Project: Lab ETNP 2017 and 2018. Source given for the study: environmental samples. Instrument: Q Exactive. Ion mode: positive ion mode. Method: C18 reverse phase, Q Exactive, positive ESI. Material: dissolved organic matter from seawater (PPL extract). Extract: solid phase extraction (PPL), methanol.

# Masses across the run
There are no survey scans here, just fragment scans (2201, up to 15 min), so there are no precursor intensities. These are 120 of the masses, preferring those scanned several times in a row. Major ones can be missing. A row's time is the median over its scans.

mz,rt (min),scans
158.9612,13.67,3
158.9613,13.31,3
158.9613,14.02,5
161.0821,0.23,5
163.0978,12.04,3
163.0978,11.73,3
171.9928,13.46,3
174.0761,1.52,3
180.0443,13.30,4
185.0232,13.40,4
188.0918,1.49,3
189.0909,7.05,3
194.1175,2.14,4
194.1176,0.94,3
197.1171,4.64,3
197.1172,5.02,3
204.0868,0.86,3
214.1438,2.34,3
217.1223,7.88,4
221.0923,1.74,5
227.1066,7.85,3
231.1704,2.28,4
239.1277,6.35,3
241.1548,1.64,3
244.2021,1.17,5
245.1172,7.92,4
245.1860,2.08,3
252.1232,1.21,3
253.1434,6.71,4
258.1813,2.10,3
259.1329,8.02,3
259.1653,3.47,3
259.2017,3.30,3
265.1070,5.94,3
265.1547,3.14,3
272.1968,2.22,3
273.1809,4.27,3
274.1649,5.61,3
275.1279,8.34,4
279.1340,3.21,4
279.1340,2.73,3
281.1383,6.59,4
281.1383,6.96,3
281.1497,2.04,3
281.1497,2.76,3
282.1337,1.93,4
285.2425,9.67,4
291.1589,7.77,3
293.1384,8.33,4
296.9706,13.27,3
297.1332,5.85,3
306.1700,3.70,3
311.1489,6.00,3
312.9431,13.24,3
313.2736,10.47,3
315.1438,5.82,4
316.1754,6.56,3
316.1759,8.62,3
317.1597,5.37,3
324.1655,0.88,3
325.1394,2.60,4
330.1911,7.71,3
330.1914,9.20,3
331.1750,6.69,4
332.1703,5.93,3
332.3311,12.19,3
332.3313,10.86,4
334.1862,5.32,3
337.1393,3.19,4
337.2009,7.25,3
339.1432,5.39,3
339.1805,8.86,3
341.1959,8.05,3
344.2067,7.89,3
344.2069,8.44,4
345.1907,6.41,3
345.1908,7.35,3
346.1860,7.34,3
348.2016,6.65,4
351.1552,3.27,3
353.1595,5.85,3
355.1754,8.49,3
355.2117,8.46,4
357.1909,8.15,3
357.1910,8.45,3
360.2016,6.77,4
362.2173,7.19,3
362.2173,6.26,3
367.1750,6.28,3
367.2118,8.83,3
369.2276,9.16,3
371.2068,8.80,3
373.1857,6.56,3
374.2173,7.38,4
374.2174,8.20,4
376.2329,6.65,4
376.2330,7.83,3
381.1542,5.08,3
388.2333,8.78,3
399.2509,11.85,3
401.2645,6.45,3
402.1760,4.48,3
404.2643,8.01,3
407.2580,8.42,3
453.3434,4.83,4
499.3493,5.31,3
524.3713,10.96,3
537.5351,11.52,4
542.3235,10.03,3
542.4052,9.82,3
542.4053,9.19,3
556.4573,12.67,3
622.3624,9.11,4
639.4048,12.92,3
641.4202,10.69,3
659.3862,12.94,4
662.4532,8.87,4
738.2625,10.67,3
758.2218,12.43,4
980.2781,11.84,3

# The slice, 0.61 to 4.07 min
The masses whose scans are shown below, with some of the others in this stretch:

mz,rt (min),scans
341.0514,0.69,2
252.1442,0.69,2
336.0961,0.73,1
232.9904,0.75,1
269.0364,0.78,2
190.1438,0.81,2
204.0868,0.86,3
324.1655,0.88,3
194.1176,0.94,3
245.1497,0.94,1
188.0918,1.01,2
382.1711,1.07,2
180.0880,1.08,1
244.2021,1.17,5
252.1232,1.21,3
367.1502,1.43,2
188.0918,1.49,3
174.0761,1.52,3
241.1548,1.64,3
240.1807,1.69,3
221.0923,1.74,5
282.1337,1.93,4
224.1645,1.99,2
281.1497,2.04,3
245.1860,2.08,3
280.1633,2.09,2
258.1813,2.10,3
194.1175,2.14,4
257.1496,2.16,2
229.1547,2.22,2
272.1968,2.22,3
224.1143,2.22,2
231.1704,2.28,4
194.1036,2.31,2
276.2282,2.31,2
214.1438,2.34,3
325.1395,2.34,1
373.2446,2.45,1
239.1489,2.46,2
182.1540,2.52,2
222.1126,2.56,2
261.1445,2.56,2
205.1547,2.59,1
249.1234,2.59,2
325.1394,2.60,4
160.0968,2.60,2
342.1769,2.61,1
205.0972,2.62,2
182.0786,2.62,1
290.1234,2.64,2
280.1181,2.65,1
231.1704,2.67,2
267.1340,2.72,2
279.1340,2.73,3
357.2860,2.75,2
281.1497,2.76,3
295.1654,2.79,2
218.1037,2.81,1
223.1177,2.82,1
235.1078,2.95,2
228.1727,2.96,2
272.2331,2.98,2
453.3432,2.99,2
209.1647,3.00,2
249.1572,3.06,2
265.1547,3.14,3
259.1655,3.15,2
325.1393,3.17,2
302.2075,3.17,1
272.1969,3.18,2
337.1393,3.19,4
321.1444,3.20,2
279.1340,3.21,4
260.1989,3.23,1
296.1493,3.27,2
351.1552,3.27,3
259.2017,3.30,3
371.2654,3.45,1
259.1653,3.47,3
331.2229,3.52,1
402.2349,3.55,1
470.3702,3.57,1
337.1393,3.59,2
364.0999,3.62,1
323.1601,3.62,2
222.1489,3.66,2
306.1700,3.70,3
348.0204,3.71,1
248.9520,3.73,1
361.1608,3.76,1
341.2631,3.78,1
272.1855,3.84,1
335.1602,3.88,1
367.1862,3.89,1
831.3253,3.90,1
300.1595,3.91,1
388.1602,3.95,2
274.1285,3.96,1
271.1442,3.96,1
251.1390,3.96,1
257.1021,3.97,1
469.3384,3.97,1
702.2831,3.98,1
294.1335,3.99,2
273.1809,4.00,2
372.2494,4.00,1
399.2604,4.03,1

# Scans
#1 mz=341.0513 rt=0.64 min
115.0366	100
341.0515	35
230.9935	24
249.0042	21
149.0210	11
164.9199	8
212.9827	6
Likely O=S(=O)(O)CC1OC(OCC(O)CO)C(O)C(O)C1O or a close isomer (C9H18O10S, [M+Na]+). Class: Glycerolipids.
Peaks: 115.0366 C3H8NaO3+; 249.0042 C6H10NaO7S+ (loss of C3H8O3); 341.0515 precursor

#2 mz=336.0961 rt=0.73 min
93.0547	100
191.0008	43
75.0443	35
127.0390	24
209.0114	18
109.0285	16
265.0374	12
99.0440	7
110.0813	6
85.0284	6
Comes out with scan 1, and together they fit one molecule, C9H18O10S, as [M+Na]+ there and [M+NH4]+ here. Tentatively O=S(=O)(O)CC1OC(OCC(O)CO)C(O)C(O)C1O or a related isomer (C9H18O10S, [M+NH4]+). Class: Glycerolipids.
Peaks: 75.0443 C3H7O2+; 85.0284 C4H5O2+; 93.0547 C3H9O3+; 99.0440 C5H7O2+; 109.0285 C6H5O2+; 127.0390 C6H7O3+; 191.0008 C6H7O5S+; 209.0114 C6H9O6S+; 265.0374 C9H13O7S+

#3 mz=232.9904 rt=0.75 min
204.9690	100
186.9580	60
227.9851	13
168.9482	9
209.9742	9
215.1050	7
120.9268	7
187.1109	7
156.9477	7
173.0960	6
Likely inorganic or metal-containing ion.

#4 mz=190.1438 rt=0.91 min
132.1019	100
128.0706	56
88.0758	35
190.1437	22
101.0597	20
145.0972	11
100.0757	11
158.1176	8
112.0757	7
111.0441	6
C9H20NO3+; most likely C9H19NO3 as [M+H]+. No structure assigned.
Ranked candidates for C9H19NO3 [M+H]+: 0.04 CC(=O)CC(C)NCCOCCO (in silico); 0.03 4-(dimethylamino)-6-methoxy-2-methyloxan-3-ol, COC1CC(N(C)C)C(O)C(C)O1; 0.03 CC(C)CC(NC(C)CO)C(=O)O; 0.90 something else
Peaks: 88.0758 C4H10NO+ (loss of C5H10O2); 100.0757 C5H10NO+ (loss of C4H10O2); 101.0597 C5H9O2+ (loss of C4H11NO); 112.0757 C6H10NO+; 128.0706 C6H10NO2+; 132.1019 C6H14NO2+ (loss of C3H6O); 158.1176 C8H16NO2+ (loss of CH4O); 190.1437 precursor

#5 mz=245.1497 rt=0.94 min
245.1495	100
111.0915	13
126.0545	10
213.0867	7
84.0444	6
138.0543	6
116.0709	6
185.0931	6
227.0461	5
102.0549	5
Ion formula probably C11H21N2O4+. Class: Carboxylic acids and derivatives.
Peaks: 84.0444 C4H6NO+ (loss of C7H15NO3); 102.0549 C4H8NO2+ (loss of C7H13NO2); 111.0915 C6H11N2+ (loss of C5H10O4); 116.0709 C5H10NO2+ (loss of C6H11NO2); 126.0545 C6H8NO2+ (loss of C5H13NO2); 185.0931 C8H13N2O3+ (loss of C3H8O); 245.1495 precursor

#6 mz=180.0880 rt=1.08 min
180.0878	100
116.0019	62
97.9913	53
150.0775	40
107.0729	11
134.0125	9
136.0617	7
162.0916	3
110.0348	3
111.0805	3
Ion formula probably C7H10N5O+. The call may need more than this one scan.

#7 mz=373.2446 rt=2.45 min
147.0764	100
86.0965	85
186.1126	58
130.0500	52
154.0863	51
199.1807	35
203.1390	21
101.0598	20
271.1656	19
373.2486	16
C17H33N4O5+; most likely C17H32N4O5 as [M+H]+. No structure assigned. Class: Polypeptides.
Ranked candidates for C17H32N4O5 [M+H]+: 0.12 Leu-Leu-Gln, CC(C)CC(N)C(=O)NC(CC(C)C)C(=O)NC(CCC(N)=O)C(=O)O; 0.09 Ile-Ile-Gln, CCC(C)C(N)C(=O)NC(C(=O)NC(CCC(N)=O)C(=O)O)C(C)CC; 0.08 Leu-Ile-Gln, CCC(C)C(NC(=O)C(N)CC(C)C)C(=O)NC(CCC(N)=O)C(=O)O; 0.07 Ile-Leu-Gln, CCC(C)C(N)C(=O)NC(CC(C)C)C(=O)NC(CCC(N)=O)C(=O)O; 0.64 something else
Peaks: 86.0965 C5H12N+; 101.0598 C5H9O2+; 130.0500 C5H8NO3+; 147.0764 C5H11N2O3+; 154.0863 C8H12NO2+; 186.1126 C9H16NO3+ (loss of C8H17N3O2); 199.1807 C11H23N2O+ (loss of C6H10N2O4); 203.1390 C9H19N2O3+ (loss of C8H14N2O2); 271.1656 C13H23N2O4+ (loss of C4H10N2O); 373.2486 precursor

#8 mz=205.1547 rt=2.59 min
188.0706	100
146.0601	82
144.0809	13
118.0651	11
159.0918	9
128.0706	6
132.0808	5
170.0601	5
Ion formula probably C9H21N2O3+. The call may need more than this one scan. Much of the strong signal is not assigned to this ion.

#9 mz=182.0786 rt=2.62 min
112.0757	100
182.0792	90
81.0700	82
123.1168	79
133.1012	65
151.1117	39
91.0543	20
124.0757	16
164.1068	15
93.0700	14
C7H13NNaO3+; most likely C7H13NO3 as [M+Na]+. No structure assigned. Another ion of the same compound would help confirm this.
Peaks: 81.0700 C6H9+ (loss of CH4NNaO3); 91.0543 C7H7+; 93.0700 C7H9+; 112.0757 C6H10NO+ (loss of CH3NaO2); 124.0757 C7H10NO+; 182.0792 precursor

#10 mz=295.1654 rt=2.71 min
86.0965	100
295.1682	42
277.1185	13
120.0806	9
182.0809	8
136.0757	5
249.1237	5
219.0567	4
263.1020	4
Tentatively H-Leu-Tyr-OH, CC(C)CC(N)C(=O)NC(Cc1ccc(O)cc1)C(=O)O or a related isomer (C15H22N2O4, [M+H]+).
Peaks: 86.0965 C5H12N+; 120.0806 C8H10N+ (loss of C7H13NO4); 136.0757 C8H10NO+ (loss of C7H13NO3); 182.0809 C9H12NO3+ (loss of C6H11NO); 249.1237 C13H17N2O3+ (loss of C2H6O); 295.1682 precursor

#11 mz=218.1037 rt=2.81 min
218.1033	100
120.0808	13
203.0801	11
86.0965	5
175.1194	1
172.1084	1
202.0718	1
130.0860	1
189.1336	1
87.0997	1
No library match. No confident formula. Small ions: 130.0860 C6H12NO2+, 86.0965 C5H12N+. Often a marker: 86.0965 (leucine or isoleucine immonium); isomers are possible.

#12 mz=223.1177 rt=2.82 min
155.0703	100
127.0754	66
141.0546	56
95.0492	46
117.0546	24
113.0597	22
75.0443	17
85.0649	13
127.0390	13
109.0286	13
C9H19O6+; most likely C9H18O6 as [M+H]+. No structure assigned. A better scan would help confirm this.
Peaks: 75.0443 C3H7O2+ (loss of C6H12O4); 85.0649 C5H9O+ (loss of C4H10O5); 95.0492 C6H7O+; 109.0286 C6H5O2+; 113.0597 C6H9O2+; 117.0546 C5H9O3+ (loss of C4H10O3); 127.0390 C6H7O3+; 127.0754 C7H11O2+; 141.0546 C7H9O3+; 155.0703 C8H11O3+

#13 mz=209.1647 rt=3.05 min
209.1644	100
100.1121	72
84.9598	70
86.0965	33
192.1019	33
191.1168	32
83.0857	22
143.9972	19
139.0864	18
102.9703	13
Composition C12H21N2O+; not identified further.

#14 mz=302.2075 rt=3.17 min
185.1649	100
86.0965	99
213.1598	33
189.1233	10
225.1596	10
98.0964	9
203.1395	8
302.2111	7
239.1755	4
Ion formula probably C14H28N3O4+. The call may need more than this one scan.
Peaks: 86.0965 C5H12N+; 98.0964 C6H12N+; 185.1649 C10H21N2O+ (loss of C4H7NO3); 189.1233 C8H17N2O3+ (loss of C6H11NO); 203.1395 C9H19N2O3+ (loss of C5H9NO); 213.1598 C11H21N2O2+ (loss of C3H7NO2); 225.1596 C12H21N2O2+ (loss of C2H7NO2); 239.1755 C13H23N2O2+ (loss of CH5NO2); 302.2111 precursor

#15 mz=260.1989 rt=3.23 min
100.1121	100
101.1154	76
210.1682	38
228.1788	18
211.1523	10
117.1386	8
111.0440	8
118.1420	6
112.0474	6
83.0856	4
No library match. No confident formula. Small ions: 100.1121 C6H14N+.

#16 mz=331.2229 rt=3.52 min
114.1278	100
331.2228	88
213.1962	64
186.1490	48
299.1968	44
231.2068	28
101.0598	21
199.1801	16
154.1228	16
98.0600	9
C16H31N2O5+; most likely C16H30N2O5 as [M+H]+. No structure assigned.
Peaks: 98.0600 C5H8NO+; 101.0598 C5H9O2+; 114.1278 C7H16N+; 154.1228 C9H16NO+ (loss of C7H15NO4); 186.1490 C10H20NO2+ (loss of C6H11NO3); 199.1801 C11H23N2O+ (loss of C5H8O4); 213.1962 C12H25N2O+ (loss of C4H6O4); 231.2068 C12H27N2O2+ (loss of C4H4O3); 299.1968 C15H27N2O4+ (loss of CH4O); 331.2228 precursor

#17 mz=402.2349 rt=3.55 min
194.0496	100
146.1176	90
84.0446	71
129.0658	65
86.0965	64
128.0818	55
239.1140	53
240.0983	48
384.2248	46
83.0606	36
C17H32N5O6+; most likely C17H31N5O6 as [M+H]+. No structure assigned. Class: Polypeptides.
Ranked candidates for C17H31N5O6 [M+H]+: 0.13 COC(=O)C(CC(C)C)NC(=O)C(CCC(N)=O)NC(=O)C(N)CCC(N)=O (in silico); 0.03 CCC(C)C(NC(=O)C(CCC(N)=O)NC(=O)C(N)CCC(N)=O)C(=O)OC (in silico); 0.84 something else
Peaks: 83.0606 C4H7N2+; 84.0446 C4H6NO+; 86.0965 C5H12N+; 128.0818 C5H10N3O+; 129.0658 C5H9N2O2+; 146.1176 C7H16NO2+; 239.1140 C10H15N4O3+ (loss of C7H17NO3); 240.0983 C10H14N3O4+ (loss of C7H18N2O2); 384.2248 C17H30N5O5+ (loss of H2O)

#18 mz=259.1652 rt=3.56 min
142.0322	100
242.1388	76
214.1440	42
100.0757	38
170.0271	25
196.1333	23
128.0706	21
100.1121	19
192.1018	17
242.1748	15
C12H23N2O4+; most likely C12H22N2O4 as [M+H]+. No structure assigned.
Peaks: 100.0757 C5H10NO+ (loss of C7H13NO3); 100.1121 C6H14N+ (loss of C6H9NO4); 128.0706 C6H10NO2+ (loss of C6H13NO2); 192.1018 C11H14NO2+; 196.1333 C11H18NO2+ (loss of CH5NO2); 214.1440 C11H20NO3+ (loss of CH3NO); 242.1388 C12H20NO4+ (loss of NH3)

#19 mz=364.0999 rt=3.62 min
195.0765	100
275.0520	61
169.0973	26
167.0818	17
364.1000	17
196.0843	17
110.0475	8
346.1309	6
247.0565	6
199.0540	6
Ion formula probably C15H19NNaO8+. Another ion of the same compound would help confirm this.

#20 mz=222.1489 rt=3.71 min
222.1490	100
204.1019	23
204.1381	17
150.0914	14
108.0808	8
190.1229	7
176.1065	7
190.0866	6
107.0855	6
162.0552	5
Composition C13H20NO2+; not identified further.
Peaks: 107.0855 C8H11+ (loss of C5H9NO2); 108.0808 C7H10N+ (loss of C6H10O2); 150.0914 C9H12NO+ (loss of C4H8O); 176.1065 C11H14NO+ (loss of C2H6O); 190.1229 C12H16NO+ (loss of CH4O); 204.1381 C13H18NO+ (loss of H2O); 222.1490 precursor

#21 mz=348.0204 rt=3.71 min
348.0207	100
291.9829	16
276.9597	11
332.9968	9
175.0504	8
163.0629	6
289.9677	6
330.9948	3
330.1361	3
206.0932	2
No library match. Ranked ion formulas (unconfirmed): C8H12N3NaO9P+, score 0.53; C15H11ClN3O3S+, score 0.46. If right, neutral C8H12N3O9P, [M+Na]+. Assuming C8H12N3NaO9P+: peaks explained: 330.9948 C8H9N2NaO9P+, 291.9829 C6H8NNaO9P+, 289.9677 C6H6NNaO9P+. Mass differences fit NH3 to 330.9948.

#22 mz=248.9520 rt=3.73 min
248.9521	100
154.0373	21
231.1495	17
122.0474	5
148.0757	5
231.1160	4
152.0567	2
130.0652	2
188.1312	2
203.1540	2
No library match. No confident formula.

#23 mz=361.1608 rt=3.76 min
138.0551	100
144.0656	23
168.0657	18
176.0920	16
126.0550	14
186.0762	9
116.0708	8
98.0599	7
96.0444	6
Ion formula probably C15H25N2O8+.
Ranked candidates: 0.09 COC(=O)C(C)NC(=O)C(C)OC1C(O)C2COC(O2)C1NC(C)=O as [M+H]+ (in silico); 0.04 COC(=O)C(C)NC(=O)C(C)OC1C(O)C(CO)OC(O)C1NC(C)=O as [M+H-H2O]+ (in silico); 0.87 something else
Peaks: 96.0444 C5H6NO+; 98.0599 C5H8NO+; 116.0708 C5H10NO2+; 126.0550 C6H8NO2+; 138.0551 C7H8NO2+; 144.0656 C6H10NO3+; 168.0657 C8H10NO3+ (loss of C7H15NO5); 176.0920 C7H14NO4+ (loss of C8H11NO4); 186.0762 C8H12NO4+ (loss of C7H13NO4)

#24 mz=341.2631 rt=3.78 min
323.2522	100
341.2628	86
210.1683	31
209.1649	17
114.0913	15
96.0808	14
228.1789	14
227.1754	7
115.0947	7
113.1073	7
Ion formula probably C18H34N3O3+. The selected precursor is its M+1 isotope peak.

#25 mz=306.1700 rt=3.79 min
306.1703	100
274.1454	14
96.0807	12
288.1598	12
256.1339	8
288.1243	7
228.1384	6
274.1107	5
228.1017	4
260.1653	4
C17H24NO4+; most likely C17H23NO4 as [M+H]+. No structure assigned.
Peaks: 96.0807 C6H10N+; 228.1017 C14H14NO2+; 228.1384 C15H18NO+ (loss of C2H6O3); 256.1339 C16H18NO2+; 260.1653 C16H22NO2+ (loss of CH2O2); 288.1598 C17H22NO3+ (loss of H2O); 306.1703 precursor

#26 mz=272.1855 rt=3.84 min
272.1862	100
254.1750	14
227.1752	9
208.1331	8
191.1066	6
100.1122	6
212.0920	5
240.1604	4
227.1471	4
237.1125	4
Ion formula probably C14H26NO4+.
Peaks: 100.1122 C6H14N+ (loss of C8H12O4); 191.1066 C12H15O2+; 208.1331 C12H18NO2+; 240.1604 C13H22NO3+ (loss of CH4O); 254.1750 C14H24NO3+ (loss of H2O); 272.1862 precursor

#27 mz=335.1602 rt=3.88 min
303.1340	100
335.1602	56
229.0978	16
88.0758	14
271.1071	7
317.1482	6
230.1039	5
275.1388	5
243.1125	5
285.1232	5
Composition C17H23N2O5+; not identified further.
Peaks: 88.0758 C4H10NO+; 229.0978 C13H13N2O2+ (loss of C4H10O3); 243.1125 C14H15N2O2+ (loss of C3H8O3); 271.1071 C15H15N2O3+; 275.1388 C15H19N2O3+ (loss of C2H4O2); 285.1232 C16H17N2O3+; 303.1340 C16H19N2O4+ (loss of CH4O); 335.1602 precursor

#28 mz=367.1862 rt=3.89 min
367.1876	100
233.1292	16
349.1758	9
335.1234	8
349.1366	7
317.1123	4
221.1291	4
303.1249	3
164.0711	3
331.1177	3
Ion formula probably C18H27N2O6+. A better scan would help confirm this.

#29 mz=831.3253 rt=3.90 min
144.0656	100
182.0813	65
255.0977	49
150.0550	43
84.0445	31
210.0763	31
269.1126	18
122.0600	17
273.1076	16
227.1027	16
Ion formula probably C34H51N6O18+.
Peaks: 84.0445 C4H6NO+; 122.0600 C7H8NO+; 144.0656 C6H10NO3+; 150.0550 C8H8NO2+; 182.0813 C9H12NO3+; 210.0763 C10H12NO4+; 227.1027 C10H15N2O4+; 255.0977 C11H15N2O5+; 269.1126 C12H17N2O5+; 273.1076 C11H17N2O6+

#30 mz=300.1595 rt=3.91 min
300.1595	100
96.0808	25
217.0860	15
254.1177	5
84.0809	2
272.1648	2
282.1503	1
Composition C18H22NO3+; not identified further.
Peaks: 84.0809 C5H10N+; 96.0808 C6H10N+; 217.0860 C13H13O3+ (loss of C5H9N); 254.1177 C16H16NO2+ (loss of C2H6O); 272.1648 C17H22NO2+ (loss of CO); 300.1595 precursor

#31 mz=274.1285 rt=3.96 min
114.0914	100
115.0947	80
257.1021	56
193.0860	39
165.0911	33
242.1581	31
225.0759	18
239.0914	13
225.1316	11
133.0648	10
Composition C12H20NO6+; not identified further.
Peaks: 133.0648 C9H9O+; 165.0911 C10H13O2+ (loss of C2H7NO4); 193.0860 C11H13O3+; 225.0759 C11H13O5+; 239.0914 C12H15O5+ (loss of H2O + NH3); 257.1021 C12H17O6+ (loss of NH3)

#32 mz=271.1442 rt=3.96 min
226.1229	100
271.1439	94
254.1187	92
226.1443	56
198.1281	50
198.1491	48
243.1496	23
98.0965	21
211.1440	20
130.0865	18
C16H19N2O2+; most likely C16H18N2O2 as [M+H]+. No structure assigned.
Ranked candidates for C16H18N2O2 [M+H]+: 0.13 CC=C1C2C=C(C)CC1(NC=O)c1ccc(=O)[nH]c1C2; 0.08 CC(=CCc1ccc2c(c1)NC(=O)C2=C(C)C)C(N)=O; 0.79 something else
Peaks: 98.0965 C6H12N+ (loss of C10H7NO2); 130.0865 C6H12NO2+ (loss of C10H7N); 198.1281 C14H16N+ (loss of C2H3NO2); 226.1229 C15H16NO+ (loss of CH3NO); 243.1496 C15H19N2O+ (loss of CO); 271.1439 precursor

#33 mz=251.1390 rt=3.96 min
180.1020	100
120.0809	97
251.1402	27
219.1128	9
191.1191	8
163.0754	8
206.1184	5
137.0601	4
Tentatively COC(=O)C(Cc1ccccc1)NC(=O)C(C)N or a related isomer (C13H18N2O3, [M+H]+). Class: Carboxylic acids and derivatives.
Peaks: 120.0809 C8H10N+ (loss of C5H9NO3); 137.0601 C8H9O2+ (loss of C5H10N2O); 163.0754 C10H11O2+ (loss of C3H8N2O); 180.1020 C10H14NO2+ (loss of C3H5NO); 206.1184 C12H16NO2+ (loss of CH3NO); 219.1128 C12H15N2O2+ (loss of CH4O); 251.1402 precursor

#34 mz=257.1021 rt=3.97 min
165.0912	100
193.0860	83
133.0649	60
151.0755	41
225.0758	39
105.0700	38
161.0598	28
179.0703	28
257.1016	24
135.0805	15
Composition C12H17O6+; not identified further.
Peaks: 105.0700 C8H9+ (loss of C4H8O6); 133.0649 C9H9O+ (loss of C3H8O5); 135.0805 C9H11O+ (loss of C3H6O5); 151.0755 C9H11O2+ (loss of C3H6O4); 161.0598 C10H9O2+; 165.0912 C10H13O2+ (loss of C2H4O4); 179.0703 C10H11O3+ (loss of C2H6O3); 193.0860 C11H13O3+ (loss of CH2O2 + H2O); 225.0758 C11H13O5+ (loss of CH4O); 257.1016 precursor

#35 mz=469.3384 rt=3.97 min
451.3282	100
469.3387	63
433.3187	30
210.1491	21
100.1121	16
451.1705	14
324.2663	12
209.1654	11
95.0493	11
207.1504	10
Composition C24H45N4O5+; not identified further.
Peaks: 95.0493 C6H7O+; 100.1121 C6H14N+; 209.1654 C12H21N2O+; 210.1491 C12H20NO2+; 433.3187 C24H41N4O3+ (loss of 2 H2O); 451.3282 C24H43N4O4+ (loss of H2O); 469.3387 precursor

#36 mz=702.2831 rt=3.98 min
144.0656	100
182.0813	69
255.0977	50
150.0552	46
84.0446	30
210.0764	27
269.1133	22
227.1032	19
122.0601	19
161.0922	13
Ion formula probably C29H44N5O15+.
Peaks: 84.0446 C4H6NO+; 122.0601 C7H8NO+; 144.0656 C6H10NO3+; 150.0552 C8H8NO2+; 161.0922 C6H13N2O3+; 182.0813 C9H12NO3+; 210.0764 C10H12NO4+; 227.1032 C10H15N2O4+; 255.0977 C11H15N2O5+; 269.1133 C12H17N2O5+

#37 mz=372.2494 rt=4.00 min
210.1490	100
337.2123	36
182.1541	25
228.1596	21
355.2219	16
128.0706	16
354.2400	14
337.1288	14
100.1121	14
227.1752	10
C18H34N3O5+; most likely C18H33N3O5 as [M+H]+. No structure assigned.
Peaks: 100.1121 C6H14N+; 128.0706 C6H10NO2+; 182.1541 C11H20NO+ (loss of C7H14N2O4); 210.1490 C12H20NO2+ (loss of C6H14N2O3); 227.1752 C12H23N2O2+ (loss of C6H11NO3); 228.1596 C12H22NO3+ (loss of C6H12N2O2); 337.2123 C18H29N2O4+ (loss of H2O + NH3); 354.2400 C18H32N3O4+ (loss of H2O); 355.2219 C18H31N2O5+ (loss of NH3)

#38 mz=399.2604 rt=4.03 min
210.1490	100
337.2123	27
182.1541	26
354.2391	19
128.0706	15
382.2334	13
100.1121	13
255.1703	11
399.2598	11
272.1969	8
C19H35N4O5+; most likely C19H34N4O5 as [M+H]+. No structure assigned.
Peaks: 100.1121 C6H14N+; 128.0706 C6H10NO2+; 182.1541 C11H20NO+; 210.1490 C12H20NO2+ (loss of C7H15N3O3); 255.1703 C13H23N2O3+ (loss of C6H12N2O2); 272.1969 C13H26N3O3+ (loss of C6H9NO2); 337.2123 C18H29N2O4+ (loss of CH6N2O); 354.2391 C18H32N3O4+ (loss of CH3NO); 382.2334 C19H32N3O5+ (loss of NH3); 399.2598 precursor

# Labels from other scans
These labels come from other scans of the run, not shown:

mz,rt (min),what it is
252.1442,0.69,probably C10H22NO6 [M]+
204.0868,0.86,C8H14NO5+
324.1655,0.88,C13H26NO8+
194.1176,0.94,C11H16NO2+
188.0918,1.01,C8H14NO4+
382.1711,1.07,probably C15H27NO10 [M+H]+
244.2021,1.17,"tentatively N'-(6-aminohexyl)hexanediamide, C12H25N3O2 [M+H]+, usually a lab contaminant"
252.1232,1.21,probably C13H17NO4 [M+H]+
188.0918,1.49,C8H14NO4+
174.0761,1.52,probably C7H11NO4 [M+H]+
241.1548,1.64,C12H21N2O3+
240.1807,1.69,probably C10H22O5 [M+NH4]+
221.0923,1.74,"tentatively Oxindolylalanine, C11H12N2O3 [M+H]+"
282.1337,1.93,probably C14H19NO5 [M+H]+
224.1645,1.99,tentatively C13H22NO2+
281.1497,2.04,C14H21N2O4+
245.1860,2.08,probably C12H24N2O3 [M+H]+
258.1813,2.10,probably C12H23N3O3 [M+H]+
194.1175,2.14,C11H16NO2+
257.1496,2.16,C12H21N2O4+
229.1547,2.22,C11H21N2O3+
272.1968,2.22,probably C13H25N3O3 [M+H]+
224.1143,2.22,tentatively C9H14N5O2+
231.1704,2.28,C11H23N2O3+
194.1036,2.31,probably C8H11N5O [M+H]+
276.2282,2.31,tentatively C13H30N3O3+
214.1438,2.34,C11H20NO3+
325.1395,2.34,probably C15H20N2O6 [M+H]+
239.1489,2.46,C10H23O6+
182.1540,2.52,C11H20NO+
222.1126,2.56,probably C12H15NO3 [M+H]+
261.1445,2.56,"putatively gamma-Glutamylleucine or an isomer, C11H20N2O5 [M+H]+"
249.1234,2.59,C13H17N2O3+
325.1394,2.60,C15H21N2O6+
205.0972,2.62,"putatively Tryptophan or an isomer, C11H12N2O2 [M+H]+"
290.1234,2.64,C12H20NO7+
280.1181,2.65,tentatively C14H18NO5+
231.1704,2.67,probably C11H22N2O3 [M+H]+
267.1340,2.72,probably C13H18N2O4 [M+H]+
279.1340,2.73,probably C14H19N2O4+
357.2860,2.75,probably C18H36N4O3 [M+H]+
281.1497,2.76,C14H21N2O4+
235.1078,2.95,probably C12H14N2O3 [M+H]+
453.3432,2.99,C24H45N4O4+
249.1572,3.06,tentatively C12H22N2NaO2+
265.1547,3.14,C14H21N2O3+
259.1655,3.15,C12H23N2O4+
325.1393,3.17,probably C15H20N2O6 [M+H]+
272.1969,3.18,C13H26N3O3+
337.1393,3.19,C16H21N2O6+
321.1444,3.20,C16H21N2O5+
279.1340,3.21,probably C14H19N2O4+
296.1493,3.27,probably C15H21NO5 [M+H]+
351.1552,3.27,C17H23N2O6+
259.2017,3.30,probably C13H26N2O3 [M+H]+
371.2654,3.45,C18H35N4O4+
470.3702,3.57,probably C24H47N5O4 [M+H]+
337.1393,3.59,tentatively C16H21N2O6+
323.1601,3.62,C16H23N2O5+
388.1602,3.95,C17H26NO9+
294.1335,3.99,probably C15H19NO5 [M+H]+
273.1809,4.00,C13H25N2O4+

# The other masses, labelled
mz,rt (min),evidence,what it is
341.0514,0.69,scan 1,"likely O=S(=O)(O)CC1OC(OCC(O)CO)C(O)C(O)C1O or an isomer, C9H18O10S [M+Na]+"
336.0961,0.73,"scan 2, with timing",probably [M+NH4]+ of the molecule that gives 341.0514 (likely O=S(=O)(O)CC1OC(OCC(O)CO)C(O)C(O)C1O or an isomer)
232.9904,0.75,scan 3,probably an inorganic or metal-containing ion
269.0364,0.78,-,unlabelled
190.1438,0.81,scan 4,probably C9H19NO3 [M+H]+
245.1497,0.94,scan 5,tentatively C11H21N2O4+
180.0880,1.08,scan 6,tentatively C7H10N5O+
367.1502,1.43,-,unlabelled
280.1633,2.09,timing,probably [M+Na]+ of the molecule that gives 258.1813 (C12H23N3O3)
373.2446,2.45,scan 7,probably C17H32N4O5 [M+H]+
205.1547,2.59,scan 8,tentatively C9H21N2O3+ (the spectrum may be mixed)
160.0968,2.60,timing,probably [M+H]+ of the molecule that gives 182.0786 (C7H13NO3)
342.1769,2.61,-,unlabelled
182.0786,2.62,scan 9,probably C7H13NO3 [M+Na]+
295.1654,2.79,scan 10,"tentatively H-Leu-Tyr-OH or an isomer, C15H22N2O4 [M+H]+"
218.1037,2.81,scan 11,unlabelled
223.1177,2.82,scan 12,probably C9H18O6 [M+H]+
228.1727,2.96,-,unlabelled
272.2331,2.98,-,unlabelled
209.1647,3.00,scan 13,probably C12H21N2O+
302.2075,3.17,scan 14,tentatively C14H28N3O4+
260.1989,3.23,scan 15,unlabelled
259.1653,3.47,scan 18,probably C12H22N2O4 [M+H]+
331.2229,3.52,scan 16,probably C16H30N2O5 [M+H]+
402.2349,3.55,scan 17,probably C17H31N5O6 [M+H]+
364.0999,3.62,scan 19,tentatively C15H19NNaO8+
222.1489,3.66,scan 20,C13H20NO2+
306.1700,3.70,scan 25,probably C17H23NO4 [M+H]+
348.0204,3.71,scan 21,unlabelled
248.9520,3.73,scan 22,unlabelled
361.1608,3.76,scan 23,tentatively C15H25N2O8+
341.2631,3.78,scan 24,perhaps an isotope peak of C18H34N3O3+
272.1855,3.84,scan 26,tentatively C14H26NO4+
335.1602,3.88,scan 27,C17H23N2O5+
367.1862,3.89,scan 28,tentatively C18H27N2O6+
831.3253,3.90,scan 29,tentatively C34H51N6O18+
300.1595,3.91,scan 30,C18H22NO3+
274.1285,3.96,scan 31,C12H20NO6+
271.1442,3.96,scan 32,probably C16H18N2O2 [M+H]+
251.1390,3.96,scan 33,"tentatively COC(=O)C(Cc1ccccc1)NC(=O)C(C)N or an isomer, C13H18N2O3 [M+H]+"
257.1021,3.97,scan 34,C12H17O6+
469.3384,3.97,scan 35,C24H45N4O5+
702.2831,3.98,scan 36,tentatively C29H44N5O15+
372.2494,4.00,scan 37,probably C18H33N3O5 [M+H]+
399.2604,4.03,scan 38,probably C19H34N4O5 [M+H]+

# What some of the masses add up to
- At 0.69 min, 2 masses probably come from one molecule, likely O=S(=O)(O)CC1OC(OCC(O)CO)C(O)C(O)C1O or an isomer (C9H18O10S): 341.0514 [M+Na]+ and 336.0961 [M+NH4]+.
- At 2.10 min, 2 masses probably come from one molecule, C12H23N3O3: 258.1813 [M+H]+ and 280.1633 [M+Na]+.
- At 2.62 min, 2 masses probably come from one molecule, C7H13NO3: 182.0786 [M+Na]+ and 160.0968 [M+H]+.